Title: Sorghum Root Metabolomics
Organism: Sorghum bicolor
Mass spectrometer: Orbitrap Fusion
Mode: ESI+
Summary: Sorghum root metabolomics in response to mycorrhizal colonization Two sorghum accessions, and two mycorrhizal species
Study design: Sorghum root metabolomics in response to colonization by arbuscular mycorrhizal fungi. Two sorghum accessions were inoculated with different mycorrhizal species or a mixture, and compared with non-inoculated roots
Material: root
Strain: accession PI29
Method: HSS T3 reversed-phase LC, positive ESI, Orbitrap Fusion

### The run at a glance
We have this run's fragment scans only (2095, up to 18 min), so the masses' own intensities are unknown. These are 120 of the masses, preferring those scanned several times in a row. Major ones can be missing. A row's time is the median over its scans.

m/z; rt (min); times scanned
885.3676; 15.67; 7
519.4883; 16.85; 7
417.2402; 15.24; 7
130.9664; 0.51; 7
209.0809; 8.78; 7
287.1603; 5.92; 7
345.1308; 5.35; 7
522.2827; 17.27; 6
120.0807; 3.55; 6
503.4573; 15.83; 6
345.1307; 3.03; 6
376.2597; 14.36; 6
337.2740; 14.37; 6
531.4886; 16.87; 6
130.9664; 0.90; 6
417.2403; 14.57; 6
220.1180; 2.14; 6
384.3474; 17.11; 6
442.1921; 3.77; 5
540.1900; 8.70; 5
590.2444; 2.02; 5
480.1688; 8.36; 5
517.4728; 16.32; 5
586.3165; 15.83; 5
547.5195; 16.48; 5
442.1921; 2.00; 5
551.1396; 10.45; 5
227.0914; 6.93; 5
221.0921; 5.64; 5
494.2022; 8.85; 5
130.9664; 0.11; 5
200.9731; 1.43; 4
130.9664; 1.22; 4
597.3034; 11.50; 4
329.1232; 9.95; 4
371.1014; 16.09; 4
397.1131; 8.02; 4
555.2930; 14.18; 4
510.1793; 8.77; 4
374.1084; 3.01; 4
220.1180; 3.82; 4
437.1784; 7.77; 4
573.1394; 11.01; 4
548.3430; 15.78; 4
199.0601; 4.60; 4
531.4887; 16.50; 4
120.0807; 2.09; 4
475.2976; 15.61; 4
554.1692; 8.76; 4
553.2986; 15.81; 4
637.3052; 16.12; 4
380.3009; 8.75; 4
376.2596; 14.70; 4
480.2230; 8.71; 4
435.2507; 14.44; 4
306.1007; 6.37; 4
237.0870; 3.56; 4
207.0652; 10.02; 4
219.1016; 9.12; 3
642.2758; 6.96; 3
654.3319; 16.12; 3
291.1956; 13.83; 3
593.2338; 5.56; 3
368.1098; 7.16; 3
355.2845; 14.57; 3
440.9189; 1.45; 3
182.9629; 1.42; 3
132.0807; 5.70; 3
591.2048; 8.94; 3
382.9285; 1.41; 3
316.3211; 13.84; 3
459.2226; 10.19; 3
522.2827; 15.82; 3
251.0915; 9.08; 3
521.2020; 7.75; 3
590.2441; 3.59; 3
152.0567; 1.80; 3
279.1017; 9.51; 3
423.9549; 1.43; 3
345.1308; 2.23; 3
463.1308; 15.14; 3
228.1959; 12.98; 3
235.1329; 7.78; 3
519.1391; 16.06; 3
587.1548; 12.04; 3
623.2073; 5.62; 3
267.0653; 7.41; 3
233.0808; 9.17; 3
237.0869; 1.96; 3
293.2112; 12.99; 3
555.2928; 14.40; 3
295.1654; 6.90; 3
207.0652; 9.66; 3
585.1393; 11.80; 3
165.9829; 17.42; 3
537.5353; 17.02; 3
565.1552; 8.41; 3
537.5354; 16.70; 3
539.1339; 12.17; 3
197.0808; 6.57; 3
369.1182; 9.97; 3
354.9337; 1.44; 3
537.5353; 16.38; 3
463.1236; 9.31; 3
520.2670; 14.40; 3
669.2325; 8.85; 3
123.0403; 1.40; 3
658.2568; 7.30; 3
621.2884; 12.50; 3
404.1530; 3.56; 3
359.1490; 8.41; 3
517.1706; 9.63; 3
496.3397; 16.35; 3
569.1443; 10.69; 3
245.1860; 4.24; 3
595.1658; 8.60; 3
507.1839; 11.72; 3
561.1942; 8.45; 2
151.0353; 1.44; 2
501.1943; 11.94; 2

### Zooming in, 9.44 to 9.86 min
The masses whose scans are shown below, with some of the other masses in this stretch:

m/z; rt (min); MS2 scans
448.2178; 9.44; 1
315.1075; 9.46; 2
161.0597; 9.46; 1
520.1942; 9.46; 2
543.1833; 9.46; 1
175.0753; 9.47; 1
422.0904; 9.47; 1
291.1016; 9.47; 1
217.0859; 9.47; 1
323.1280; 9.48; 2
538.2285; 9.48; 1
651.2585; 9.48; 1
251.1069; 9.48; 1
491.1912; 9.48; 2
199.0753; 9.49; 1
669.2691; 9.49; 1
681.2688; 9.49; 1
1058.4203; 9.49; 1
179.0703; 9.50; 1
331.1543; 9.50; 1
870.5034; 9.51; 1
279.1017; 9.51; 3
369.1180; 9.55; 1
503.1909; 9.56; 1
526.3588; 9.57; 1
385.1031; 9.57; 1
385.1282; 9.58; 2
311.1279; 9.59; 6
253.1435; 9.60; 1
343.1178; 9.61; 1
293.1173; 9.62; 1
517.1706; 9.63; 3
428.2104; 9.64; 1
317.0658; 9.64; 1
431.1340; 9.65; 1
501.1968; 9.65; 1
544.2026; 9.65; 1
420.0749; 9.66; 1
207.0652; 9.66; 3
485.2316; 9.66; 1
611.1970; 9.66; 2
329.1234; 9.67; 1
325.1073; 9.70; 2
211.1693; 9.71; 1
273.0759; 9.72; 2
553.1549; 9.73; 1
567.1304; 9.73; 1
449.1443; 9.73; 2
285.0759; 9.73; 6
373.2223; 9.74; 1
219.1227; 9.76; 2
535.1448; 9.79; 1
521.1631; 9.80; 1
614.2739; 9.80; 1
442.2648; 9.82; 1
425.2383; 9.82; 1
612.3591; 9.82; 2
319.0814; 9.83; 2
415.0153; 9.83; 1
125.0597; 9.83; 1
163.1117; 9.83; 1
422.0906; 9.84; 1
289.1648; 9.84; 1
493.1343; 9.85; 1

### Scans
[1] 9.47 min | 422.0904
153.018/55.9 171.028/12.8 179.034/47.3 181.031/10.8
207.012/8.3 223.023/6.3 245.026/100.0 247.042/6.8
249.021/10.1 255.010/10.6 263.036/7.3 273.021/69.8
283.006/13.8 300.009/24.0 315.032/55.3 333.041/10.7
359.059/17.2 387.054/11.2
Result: Formula candidates: C19H20NO8S+, score 0.67. The first would be C19H19NO8S as [M+H]+. If C19H20NO8S+: peaks explained: 333.041 C16H13O6S+, 315.032 C16H11O5S+, 273.021 C14H9O4S+, 263.036 C13H11O4S+, 249.021 C12H9O4S+, 247.042 C13H11O3S+, 245.026 C13H9O3S+, 223.023 C10H7O6+, 181.031 C9H9O2S+, 179.034 C9H7O4+, 171.028 C7H7O5+, 153.018 C7H5O4+. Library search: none.

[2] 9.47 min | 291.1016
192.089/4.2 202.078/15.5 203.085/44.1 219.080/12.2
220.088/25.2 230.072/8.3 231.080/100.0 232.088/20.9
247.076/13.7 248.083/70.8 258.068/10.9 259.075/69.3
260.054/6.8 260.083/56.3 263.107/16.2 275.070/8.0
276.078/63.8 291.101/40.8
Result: Ion formula C19H15O3+; adduct and structure open. Confidence 1.00.
Peak assignments: 202.078: C16H10+•; 203.085: C16H11+; 219.080: C16H11O+; 220.088: C16H12O+•; 231.080: C17H11O+; 232.088: C17H12O+•; 248.083: C17H12O2+•; 259.075: C18H11O2+; 260.083: C18H12O2+•; 275.070: C18H11O3+; 276.078: C18H12O3+•; 291.101: precursor

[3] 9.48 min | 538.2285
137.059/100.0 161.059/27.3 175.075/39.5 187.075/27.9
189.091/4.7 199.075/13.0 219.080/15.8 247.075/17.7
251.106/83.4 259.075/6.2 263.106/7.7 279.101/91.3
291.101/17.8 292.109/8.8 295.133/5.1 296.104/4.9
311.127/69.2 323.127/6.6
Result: Tentative: Dehydrodiconiferyl alcohol 4-O-beta-D-glucopyranoside (C26H32O11, [M+NH4]+), COc1cc(C2Oc3c(OC)cc(C=CCO)cc3C2CO)ccc1OC1OC(CO)C(O)C(O)C1O, or a close isomer.
Peak assignments: 137.059: C8H9O2+; 161.059: C10H9O2+; 175.075: C11H11O2+; 187.075: C12H11O2+; 199.075: C13H11O2+; 219.080: C16H11O+; 247.075: C17H11O2+; 251.106: C17H15O2+; 259.075: C18H11O2+; 279.101: C18H15O3+; 291.101: C19H15O3+; 311.127: C19H19O4+

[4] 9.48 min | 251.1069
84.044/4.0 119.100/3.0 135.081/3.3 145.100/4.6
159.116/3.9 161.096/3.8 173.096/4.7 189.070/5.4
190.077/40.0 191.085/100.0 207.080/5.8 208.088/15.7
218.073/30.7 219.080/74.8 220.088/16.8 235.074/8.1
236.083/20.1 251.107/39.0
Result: Ion formula C17H15O2+; adduct and structure open. Confidence 1.00.
Peak assignments: 189.070: C15H9+; 190.077: C15H10+•; 191.085: C15H11+; 207.080: C15H11O+; 208.088: C15H12O+•; 218.073: C16H10O+•; 219.080: C16H11O+; 220.088: C16H12O+•; 235.074: C16H11O2+; 236.083: C16H12O2+•; 251.107: precursor

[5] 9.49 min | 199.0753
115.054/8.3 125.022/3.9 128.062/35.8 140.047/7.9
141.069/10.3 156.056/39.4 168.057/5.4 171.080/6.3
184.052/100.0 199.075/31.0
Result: Ion formula C13H11O2+; adduct and structure open. Confidence 1.00.
Peak assignments: 115.054: C9H7+; 128.062: C10H8+•; 141.069: C11H9+; 156.056: C11H8O+•; 171.080: C12H11O+; 184.052: C12H8O2+•; 199.075: precursor

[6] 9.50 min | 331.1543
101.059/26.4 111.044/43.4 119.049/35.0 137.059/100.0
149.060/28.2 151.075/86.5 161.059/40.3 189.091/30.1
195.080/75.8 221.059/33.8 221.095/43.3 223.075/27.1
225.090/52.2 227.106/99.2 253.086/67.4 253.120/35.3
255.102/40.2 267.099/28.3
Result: Ion C19H23O5+, likely [M+H]+ of C19H22O5; structure open. Confidence 0.95.
Peak assignments: 101.059: C5H9O2+; 111.044: C6H7O2+; 119.049: C8H7O+; 137.059: C8H9O2+; 149.060: C9H9O2+; 151.075: C9H11O2+; 161.059: C10H9O2+; 189.091: C12H13O2+; 195.080: C14H11O+; 221.095: C16H13O+; 225.090: C15H13O2+; 227.106: C15H15O2+; 253.086: C16H13O3+; 255.102: C16H15O3+

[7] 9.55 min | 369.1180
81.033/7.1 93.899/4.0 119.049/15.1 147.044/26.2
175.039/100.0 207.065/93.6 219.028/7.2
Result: Ion formula C17H21O9+; adduct and structure open. Confidence 1.00. Likely class: Cinnamic acids and derivatives.
Peak assignments: 81.033: C5H5O+; 119.049: C8H7O+; 147.044: C9H7O2+; 175.039: C10H7O3+; 207.065: C11H11O4+; 219.028: C11H7O5+

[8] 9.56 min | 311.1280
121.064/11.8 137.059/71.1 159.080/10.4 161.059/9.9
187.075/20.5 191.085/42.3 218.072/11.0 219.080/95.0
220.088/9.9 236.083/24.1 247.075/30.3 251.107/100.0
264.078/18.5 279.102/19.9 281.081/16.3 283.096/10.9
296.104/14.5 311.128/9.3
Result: Ion formula C19H19O4+; adduct and structure open. Confidence 1.00.
Peak assignments: 121.064: C8H9O+; 137.059: C8H9O2+; 159.080: C11H11O+; 161.059: C10H9O2+; 187.075: C12H11O2+; 191.085: C15H11+; 218.072: C16H10O+•; 219.080: C16H11O+; 236.083: C16H12O2+•; 247.075: C17H11O2+; 251.107: C17H15O2+; 281.081: C17H13O4+; 283.096: C17H15O4+; 296.104: C18H16O4+•; 311.128: precursor

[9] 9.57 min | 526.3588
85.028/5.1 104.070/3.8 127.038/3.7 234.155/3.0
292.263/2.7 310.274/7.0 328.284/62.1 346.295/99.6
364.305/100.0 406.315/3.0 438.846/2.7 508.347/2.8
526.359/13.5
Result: Ion formula C25H52NO10+; adduct and structure open. Confidence 0.96. Likely class: Fatty Acyls.
Peak assignments: 85.028: C4H5O2+; 328.284: C19H38NO3+; 346.295: C19H40NO4+; 364.305: C19H42NO5+; 526.359: precursor

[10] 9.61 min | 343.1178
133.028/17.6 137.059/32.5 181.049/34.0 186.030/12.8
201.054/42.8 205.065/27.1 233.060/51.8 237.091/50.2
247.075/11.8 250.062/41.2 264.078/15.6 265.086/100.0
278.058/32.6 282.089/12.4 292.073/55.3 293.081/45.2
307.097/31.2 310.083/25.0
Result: Ion C19H19O6+, likely [M+H]+ of C19H18O6; structure open. Confidence 0.99.
Peak assignments: 133.028: C8H5O2+; 137.059: C8H9O2+; 181.049: C9H9O4+; 186.030: C11H6O3+•; 201.054: C12H9O3+; 205.065: C15H9O+; 233.060: C16H9O2+; 237.091: C16H13O2+; 247.075: C17H11O2+; 250.062: C16H10O3+•; 265.086: C17H13O3+; 282.089: C17H14O4+•; 292.073: C18H12O4+•; 293.081: C18H13O4+; 310.083: C18H14O5+•
Structure candidates for C19H18O6 [M+H]+, most likely first: Decarboxylated 8,5'-diferulic acid, COc1cc(C=Cc2cc(C=CC(=O)O)cc(OC)c2O)ccc1O: 0.14; COc1cc(C=Cc2cc(O)c(OC)cc2C=CC(=O)O)ccc1O: 0.08; not listed: 0.78

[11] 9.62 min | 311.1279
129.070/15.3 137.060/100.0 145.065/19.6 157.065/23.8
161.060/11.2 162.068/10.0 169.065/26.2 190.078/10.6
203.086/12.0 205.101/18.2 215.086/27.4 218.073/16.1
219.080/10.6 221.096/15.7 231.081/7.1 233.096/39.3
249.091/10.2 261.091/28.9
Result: Ion formula C19H19O4+; adduct and structure open. Confidence 1.00.
Peak assignments: 129.070: C10H9+; 137.060: C8H9O2+; 145.065: C10H9O+; 157.065: C11H9O+; 161.060: C10H9O2+; 169.065: C12H9O+; 190.078: C15H10+•; 203.086: C16H11+; 205.101: C16H13+; 215.086: C17H11+; 218.073: C16H10O+•; 219.080: C16H11O+; 221.096: C16H13O+; 231.081: C17H11O+; 233.096: C17H13O+; 249.091: C17H13O2+; 261.091: C18H13O2+

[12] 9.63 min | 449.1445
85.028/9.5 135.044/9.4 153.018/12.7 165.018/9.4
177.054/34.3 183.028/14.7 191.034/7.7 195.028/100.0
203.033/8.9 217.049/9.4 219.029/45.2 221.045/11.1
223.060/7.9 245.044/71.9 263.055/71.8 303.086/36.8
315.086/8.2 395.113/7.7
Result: Ion C22H25O10+, likely [M+H]+ of C22H24O10; structure open. Confidence 0.99. Likely class: Flavonoids.
Peak assignments: 85.028: C4H5O2+; 135.044: C8H7O2+; 153.018: C7H5O4+; 165.018: C8H5O4+; 177.054: C10H9O3+; 183.028: C8H7O5+; 191.034: C10H7O4+; 195.028: C9H7O5+; 203.033: C11H7O4+; 217.049: C12H9O4+; 219.029: C11H7O5+; 221.045: C11H9O5+; 223.060: C11H11O5+; 245.044: C13H9O5+; 263.055: C13H11O6+; 303.086: C16H15O6+; 315.086: C17H15O6+

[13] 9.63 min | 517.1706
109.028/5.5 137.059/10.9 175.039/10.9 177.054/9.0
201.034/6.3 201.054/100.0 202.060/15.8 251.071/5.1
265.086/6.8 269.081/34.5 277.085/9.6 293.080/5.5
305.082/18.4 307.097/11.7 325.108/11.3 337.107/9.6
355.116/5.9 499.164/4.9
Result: Ion formula C26H29O11+; adduct and structure open. Confidence 0.96.
Peak assignments: 109.028: C6H5O2+; 137.059: C8H9O2+; 175.039: C10H7O3+; 177.054: C10H9O3+; 201.054: C12H9O3+; 265.086: C17H13O3+; 269.081: C16H13O4+; 277.085: C18H13O3+; 293.080: C18H13O4+; 355.116: C20H19O6+

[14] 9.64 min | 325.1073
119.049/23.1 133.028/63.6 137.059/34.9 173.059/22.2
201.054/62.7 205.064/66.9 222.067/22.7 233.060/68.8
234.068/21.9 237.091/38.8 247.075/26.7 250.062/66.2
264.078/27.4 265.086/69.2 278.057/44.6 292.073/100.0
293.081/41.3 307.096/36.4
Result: Ion formula C19H17O5+; adduct and structure open. Confidence 1.00.
Peak assignments: 119.049: C8H7O+; 133.028: C8H5O2+; 137.059: C8H9O2+; 173.059: C11H9O2+; 201.054: C12H9O3+; 205.064: C15H9O+; 222.067: C15H10O2+•; 233.060: C16H9O2+; 234.068: C16H10O2+•; 237.091: C16H13O2+; 247.075: C17H11O2+; 250.062: C16H10O3+•; 264.078: C17H12O3+•; 265.086: C17H13O3+; 278.057: C17H10O4+•; 292.073: C18H12O4+•; 307.096: C19H15O4+
Structure candidates, most likely first: COc1cc(-c2cc3cc(C=CC=O)cc(OC)c3o2)ccc1O as [M+H]+: 0.10; Decarboxylated 8,5'-diferulic acid, COc1cc(C=Cc2cc(C=CC(=O)O)cc(OC)c2O)ccc1O as [M+H-H2O]+: 0.05; not listed: 0.85

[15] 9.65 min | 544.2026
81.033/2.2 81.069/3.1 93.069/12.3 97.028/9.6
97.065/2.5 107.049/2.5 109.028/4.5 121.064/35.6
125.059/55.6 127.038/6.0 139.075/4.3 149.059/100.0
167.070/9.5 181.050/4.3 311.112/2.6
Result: Ion C24H34NO13+, likely [M+NH4]+ of C24H30O13; structure open. Confidence 0.99.
Peak assignments: 93.069: C7H9+; 97.028: C5H5O2+; 109.028: C6H5O2+; 121.064: C8H9O+; 125.059: C7H9O2+; 127.038: C6H7O3+; 139.075: C8H11O2+; 149.059: C9H9O2+; 167.070: C9H11O3+

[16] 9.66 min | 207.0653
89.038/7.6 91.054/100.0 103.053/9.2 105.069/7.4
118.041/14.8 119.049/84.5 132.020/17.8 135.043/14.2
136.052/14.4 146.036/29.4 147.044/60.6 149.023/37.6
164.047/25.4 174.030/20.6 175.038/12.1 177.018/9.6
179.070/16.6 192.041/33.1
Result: Neutral formula C11H12O5 ([M+H-H2O]+); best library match Sinapic acid, SMILES COc1cc(C=CC(=O)O)cc(OC)c1O.
Peak assignments: 89.038: C7H5+; 91.054: C7H7+ benzyl/tropylium; 103.053: C8H7+; 118.041: C8H6O+•; 119.049: C8H7O+; 135.043: C8H7O2+; 136.052: C8H8O2+•; 146.036: C9H6O2+•; 147.044: C9H7O2+ coumaroyl acylium; 149.023: C8H5O3+; 164.047: C9H8O3+•; 174.030: C10H6O3+•; 175.038: C10H7O3+; 177.018: C9H5O4+; 179.070: C10H11O3+; 192.041: C10H8O4+•

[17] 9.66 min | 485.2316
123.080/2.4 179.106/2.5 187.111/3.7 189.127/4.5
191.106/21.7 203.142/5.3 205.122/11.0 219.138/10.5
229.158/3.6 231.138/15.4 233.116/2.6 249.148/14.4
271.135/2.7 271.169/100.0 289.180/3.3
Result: Formula candidates: C31H33O5+, score 0.28; C23H37N2O7S+, score 0.13. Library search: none.

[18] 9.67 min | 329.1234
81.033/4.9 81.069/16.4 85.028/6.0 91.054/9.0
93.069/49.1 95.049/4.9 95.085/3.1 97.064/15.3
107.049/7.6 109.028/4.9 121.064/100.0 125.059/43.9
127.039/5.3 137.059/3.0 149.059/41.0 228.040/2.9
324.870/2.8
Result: Ion formula C15H21O8+; adduct and structure open. Confidence 1.00. Likely class: Prenol lipids.
Peak assignments: 81.033: C5H5O+; 81.069: C6H9+; 85.028: C4H5O2+; 91.054: C7H7+; 93.069: C7H9+; 95.049: C6H7O+; 97.064: C6H9O+; 107.049: C7H7O+; 109.028: C6H5O2+; 121.064: C8H9O+; 125.059: C7H9O2+; 127.039: C6H7O3+; 149.059: C9H9O2+
Structure candidates for C15H22O9 [M+H-H2O]+, most likely first: aucubin, OCC1=CC(O)C2C=COC(OC3OC(CO)C(O)C(O)C3O)C12: 0.49; not listed: 0.51

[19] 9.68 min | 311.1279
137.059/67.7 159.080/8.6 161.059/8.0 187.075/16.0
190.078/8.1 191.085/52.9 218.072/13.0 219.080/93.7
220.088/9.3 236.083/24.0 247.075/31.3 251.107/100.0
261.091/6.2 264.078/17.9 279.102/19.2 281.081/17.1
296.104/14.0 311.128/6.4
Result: Ion formula C19H19O4+; adduct and structure open. Confidence 1.00.
Peak assignments: 137.059: C8H9O2+; 159.080: C11H11O+; 161.059: C10H9O2+; 187.075: C12H11O2+; 191.085: C15H11+; 218.072: C16H10O+•; 219.080: C16H11O+; 236.083: C16H12O2+•; 247.075: C17H11O2+; 251.107: C17H15O2+; 261.091: C18H13O2+; 264.078: C17H12O3+•; 279.102: C18H15O3+; 281.081: C17H13O4+; 296.104: C18H16O4+•; 311.128: precursor

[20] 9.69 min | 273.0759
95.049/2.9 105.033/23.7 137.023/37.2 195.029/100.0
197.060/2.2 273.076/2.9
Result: Ion C15H13O5+, likely [M+H]+ of C15H12O5; structure open. Confidence 1.00. Likely class: Benzene and substituted derivatives.
Peak assignments: 105.033: C7H5O+; 137.023: C7H5O3+; 195.029: C9H7O5+; 273.076: precursor
Structure candidates for C15H12O5 [M+H]+, most likely first: 2-(4-benzoyl-3-hydroxyphenoxy)acetic acid, O=C(O)COc1ccc(C(=O)c2ccccc2)c(O)c1 (in silico): 0.18; 1-(2-benzoyl-3,5-dihydroxyphenyl)-2-hydroxyethanone, O=C(CO)c1cc(O)cc(O)c1C(=O)c1ccccc1: 0.11; not listed: 0.71

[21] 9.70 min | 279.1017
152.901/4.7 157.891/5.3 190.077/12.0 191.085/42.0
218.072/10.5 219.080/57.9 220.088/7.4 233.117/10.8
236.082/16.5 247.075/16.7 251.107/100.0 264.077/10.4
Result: Ion formula C18H15O3+; adduct and structure open. Confidence 1.00.
Peak assignments: 190.077: C15H10+•; 191.085: C15H11+; 218.072: C16H10O+•; 219.080: C16H11O+; 236.082: C16H12O2+•; 247.075: C17H11O2+; 251.107: C17H15O2+; 264.077: C17H12O3+•

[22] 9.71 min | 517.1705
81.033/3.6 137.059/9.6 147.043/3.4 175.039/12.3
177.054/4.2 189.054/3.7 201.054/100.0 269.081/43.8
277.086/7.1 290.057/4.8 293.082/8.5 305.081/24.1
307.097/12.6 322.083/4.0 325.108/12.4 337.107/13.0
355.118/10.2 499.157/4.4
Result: Ion formula C26H29O11+; adduct and structure open. Confidence 0.96.
Peak assignments: 137.059: C8H9O2+; 175.039: C10H7O3+; 177.054: C10H9O3+; 201.054: C12H9O3+; 269.081: C16H13O4+; 499.157: C26H27O10+

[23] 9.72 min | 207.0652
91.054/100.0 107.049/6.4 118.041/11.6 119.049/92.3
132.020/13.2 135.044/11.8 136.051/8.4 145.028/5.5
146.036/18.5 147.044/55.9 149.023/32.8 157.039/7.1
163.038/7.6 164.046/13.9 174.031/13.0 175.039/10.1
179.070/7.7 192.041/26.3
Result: Level 2: Sinapic acid | C11H12O5 | [M+H-H2O]+ | COc1cc(C=CC(=O)O)cc(OC)c1O. Belongs to Phenylpropanoids and polyketides > Cinnamic acids and derivatives.
Peak assignments: 91.054: C7H7+ benzyl/tropylium; 107.049: C7H7O+; 118.041: C8H6O+•; 119.049: C8H7O+; 135.044: C8H7O2+; 145.028: C9H5O2+; 146.036: C9H6O2+•; 147.044: C9H7O2+ coumaroyl acylium; 149.023: C8H5O3+; 163.038: C9H7O3+ caffeoyl acylium; 164.046: C9H8O3+•; 174.031: C10H6O3+•; 175.039: C10H7O3+; 179.070: C10H11O3+; 192.041: C10H8O4+•

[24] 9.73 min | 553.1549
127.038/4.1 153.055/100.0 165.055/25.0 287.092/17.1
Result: Ion formula C25H29O14+; adduct and structure open. Confidence 1.00. Likely class: Flavonoids.
Peak assignments: 127.038: C6H7O3+; 153.055: C8H9O3+; 165.055: C9H9O3+

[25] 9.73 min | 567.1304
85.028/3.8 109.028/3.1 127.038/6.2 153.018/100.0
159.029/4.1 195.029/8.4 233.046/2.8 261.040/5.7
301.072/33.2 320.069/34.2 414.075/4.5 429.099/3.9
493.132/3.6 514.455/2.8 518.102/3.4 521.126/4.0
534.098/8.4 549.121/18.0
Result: Low-mass fragments fit 127.038 C6H7O3+. Formula candidates: C33H19N4O6+, score 0.33. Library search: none.

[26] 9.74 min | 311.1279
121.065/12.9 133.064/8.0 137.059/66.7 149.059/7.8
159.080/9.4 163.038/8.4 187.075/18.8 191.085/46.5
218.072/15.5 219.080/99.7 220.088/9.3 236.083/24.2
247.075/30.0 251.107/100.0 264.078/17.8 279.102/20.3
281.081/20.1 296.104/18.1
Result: Ion formula C19H19O4+; adduct and structure open. Confidence 1.00.
Peak assignments: 121.065: C8H9O+; 133.064: C9H9O+; 137.059: C8H9O2+; 149.059: C9H9O2+; 159.080: C11H11O+; 163.038: C9H7O3+; 187.075: C12H11O2+; 191.085: C15H11+; 218.072: C16H10O+•; 219.080: C16H11O+; 236.083: C16H12O2+•; 247.075: C17H11O2+; 251.107: C17H15O2+; 264.078: C17H12O3+•; 279.102: C18H15O3+; 281.081: C17H13O4+

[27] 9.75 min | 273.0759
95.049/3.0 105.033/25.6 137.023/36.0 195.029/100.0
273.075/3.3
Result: Ion C15H13O5+, likely [M+H]+ of C15H12O5; structure open. Confidence 1.00. Likely class: Benzene and substituted derivatives.
Peak assignments: 105.033: C7H5O+; 137.023: C7H5O3+; 195.029: C9H7O5+; 273.075: precursor
Structure candidates for C15H12O5 [M+H]+, most likely first: 2-(4-benzoyl-3-hydroxyphenoxy)acetic acid, O=C(O)COc1ccc(C(=O)c2ccccc2)c(O)c1 (in silico): 0.18; 1-(2-benzoyl-3,5-dihydroxyphenyl)-2-hydroxyethanone, O=C(CO)c1cc(O)cc(O)c1C(=O)c1ccccc1: 0.11; not listed: 0.71

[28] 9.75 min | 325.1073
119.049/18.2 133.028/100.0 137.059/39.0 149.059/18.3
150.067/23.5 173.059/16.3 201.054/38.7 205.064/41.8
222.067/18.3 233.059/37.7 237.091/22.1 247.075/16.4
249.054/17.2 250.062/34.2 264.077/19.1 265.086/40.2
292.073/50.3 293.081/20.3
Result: Ion formula C19H17O5+; adduct and structure open. Confidence 1.00.
Peak assignments: 119.049: C8H7O+; 133.028: C8H5O2+; 137.059: C8H9O2+; 149.059: C9H9O2+; 150.067: C9H10O2+•; 173.059: C11H9O2+; 201.054: C12H9O3+; 205.064: C15H9O+; 222.067: C15H10O2+•; 233.059: C16H9O2+; 237.091: C16H13O2+; 247.075: C17H11O2+; 249.054: C16H9O3+; 250.062: C16H10O3+•; 264.077: C17H12O3+•; 265.086: C17H13O3+; 292.073: C18H12O4+•

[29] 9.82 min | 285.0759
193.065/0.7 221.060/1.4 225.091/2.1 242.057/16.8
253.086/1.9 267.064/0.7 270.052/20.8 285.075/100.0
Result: Ion formula C16H13O5+; adduct and structure open. Confidence 1.00.
Peak assignments: 221.060: C15H9O2+; 242.057: C14H10O4+•; 270.052: C15H10O5+•; 285.075: precursor

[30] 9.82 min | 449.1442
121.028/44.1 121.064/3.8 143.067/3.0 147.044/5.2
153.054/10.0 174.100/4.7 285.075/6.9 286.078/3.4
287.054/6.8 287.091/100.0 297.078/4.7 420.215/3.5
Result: Ion C22H25O10+, likely [M+H]+ of C22H24O10; structure open. Confidence 0.91.
Peak assignments: 121.028: C7H5O2+; 147.044: C9H7O2+; 153.054: C8H9O3+; 285.075: C16H13O5+; 287.054: C15H11O6+; 287.091: C16H15O5+

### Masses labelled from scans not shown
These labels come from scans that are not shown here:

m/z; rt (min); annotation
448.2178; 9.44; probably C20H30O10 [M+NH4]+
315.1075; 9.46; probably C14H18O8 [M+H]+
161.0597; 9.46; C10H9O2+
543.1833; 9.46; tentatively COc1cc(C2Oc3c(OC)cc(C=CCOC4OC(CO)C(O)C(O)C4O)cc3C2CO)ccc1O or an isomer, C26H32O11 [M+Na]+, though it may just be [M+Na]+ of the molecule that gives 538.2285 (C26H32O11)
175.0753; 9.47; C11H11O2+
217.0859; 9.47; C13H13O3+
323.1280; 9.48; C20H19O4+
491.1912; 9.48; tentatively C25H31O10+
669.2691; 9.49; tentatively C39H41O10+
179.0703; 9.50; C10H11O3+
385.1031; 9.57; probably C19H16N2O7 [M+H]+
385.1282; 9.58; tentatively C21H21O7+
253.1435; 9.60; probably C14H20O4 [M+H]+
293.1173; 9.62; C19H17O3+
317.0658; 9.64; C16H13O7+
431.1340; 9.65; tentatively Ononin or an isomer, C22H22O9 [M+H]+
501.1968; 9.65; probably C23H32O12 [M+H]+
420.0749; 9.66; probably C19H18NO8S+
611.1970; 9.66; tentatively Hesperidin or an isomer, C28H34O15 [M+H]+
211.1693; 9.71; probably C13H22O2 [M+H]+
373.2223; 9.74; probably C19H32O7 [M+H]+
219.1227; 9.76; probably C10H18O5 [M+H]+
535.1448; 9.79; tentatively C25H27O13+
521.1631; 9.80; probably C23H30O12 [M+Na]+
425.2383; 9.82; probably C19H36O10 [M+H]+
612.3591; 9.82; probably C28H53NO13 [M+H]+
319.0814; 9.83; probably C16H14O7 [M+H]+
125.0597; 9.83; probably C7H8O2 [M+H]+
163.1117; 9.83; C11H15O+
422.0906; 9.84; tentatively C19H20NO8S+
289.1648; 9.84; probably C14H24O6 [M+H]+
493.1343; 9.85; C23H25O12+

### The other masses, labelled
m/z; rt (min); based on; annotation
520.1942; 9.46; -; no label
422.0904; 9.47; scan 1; no label
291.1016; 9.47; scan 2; C19H15O3+
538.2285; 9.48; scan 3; tentatively Dehydrodiconiferyl alcohol 4-O-beta-D-glucopyranoside or an isomer, C26H32O11 [M+NH4]+
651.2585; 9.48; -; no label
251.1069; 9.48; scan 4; C17H15O2+
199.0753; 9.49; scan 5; C13H11O2+
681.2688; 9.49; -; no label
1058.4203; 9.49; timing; probably [2M+NH4]+ of the molecule that gives 538.2285 (C26H32O11)
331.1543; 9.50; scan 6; probably C19H22O5 [M+H]+
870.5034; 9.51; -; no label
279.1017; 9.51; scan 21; C18H15O3+
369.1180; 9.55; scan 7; C17H21O9+
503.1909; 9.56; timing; probably [M+H-H2O]+ of the molecule that gives 538.2285 (C26H32O11)
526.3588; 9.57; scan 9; C25H52NO10+
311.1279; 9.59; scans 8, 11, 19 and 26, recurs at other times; C19H19O4+ (perhaps background, or a peak's tail)
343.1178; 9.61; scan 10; probably C19H18O6 [M+H]+
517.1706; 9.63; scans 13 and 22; C26H29O11+
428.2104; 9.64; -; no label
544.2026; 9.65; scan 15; probably C24H30O13 [M+NH4]+
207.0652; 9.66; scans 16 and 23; putatively Sinapic acid, C11H12O5 [M+H-H2O]+
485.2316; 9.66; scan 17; no label
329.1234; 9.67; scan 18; C15H21O8+
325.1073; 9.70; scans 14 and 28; C19H17O5+
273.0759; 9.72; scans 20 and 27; probably C15H12O5 [M+H]+
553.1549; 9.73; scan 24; C25H29O14+
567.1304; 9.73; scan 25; no label
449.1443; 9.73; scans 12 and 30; probably C22H24O10 [M+H]+
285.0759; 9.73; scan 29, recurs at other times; C16H13O5+ (perhaps background, or a peak's tail)
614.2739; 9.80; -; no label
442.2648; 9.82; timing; probably [M+NH4]+ of the molecule that gives 425.2383 (C19H36O10)
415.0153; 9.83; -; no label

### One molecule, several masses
- At 9.48 min, 3 masses probably come from one molecule, tentatively Dehydrodiconiferyl alcohol 4-O-beta-D-glucopyranoside or an isomer (C26H32O11): 538.2285 [M+NH4]+, 503.1909 [M+H-H2O]+ and 1058.4203 [2M+NH4]+.
- At 9.82 min, 2 masses probably come from one molecule, C19H36O10: 425.2383 [M+H]+ and 442.2648 [M+NH4]+.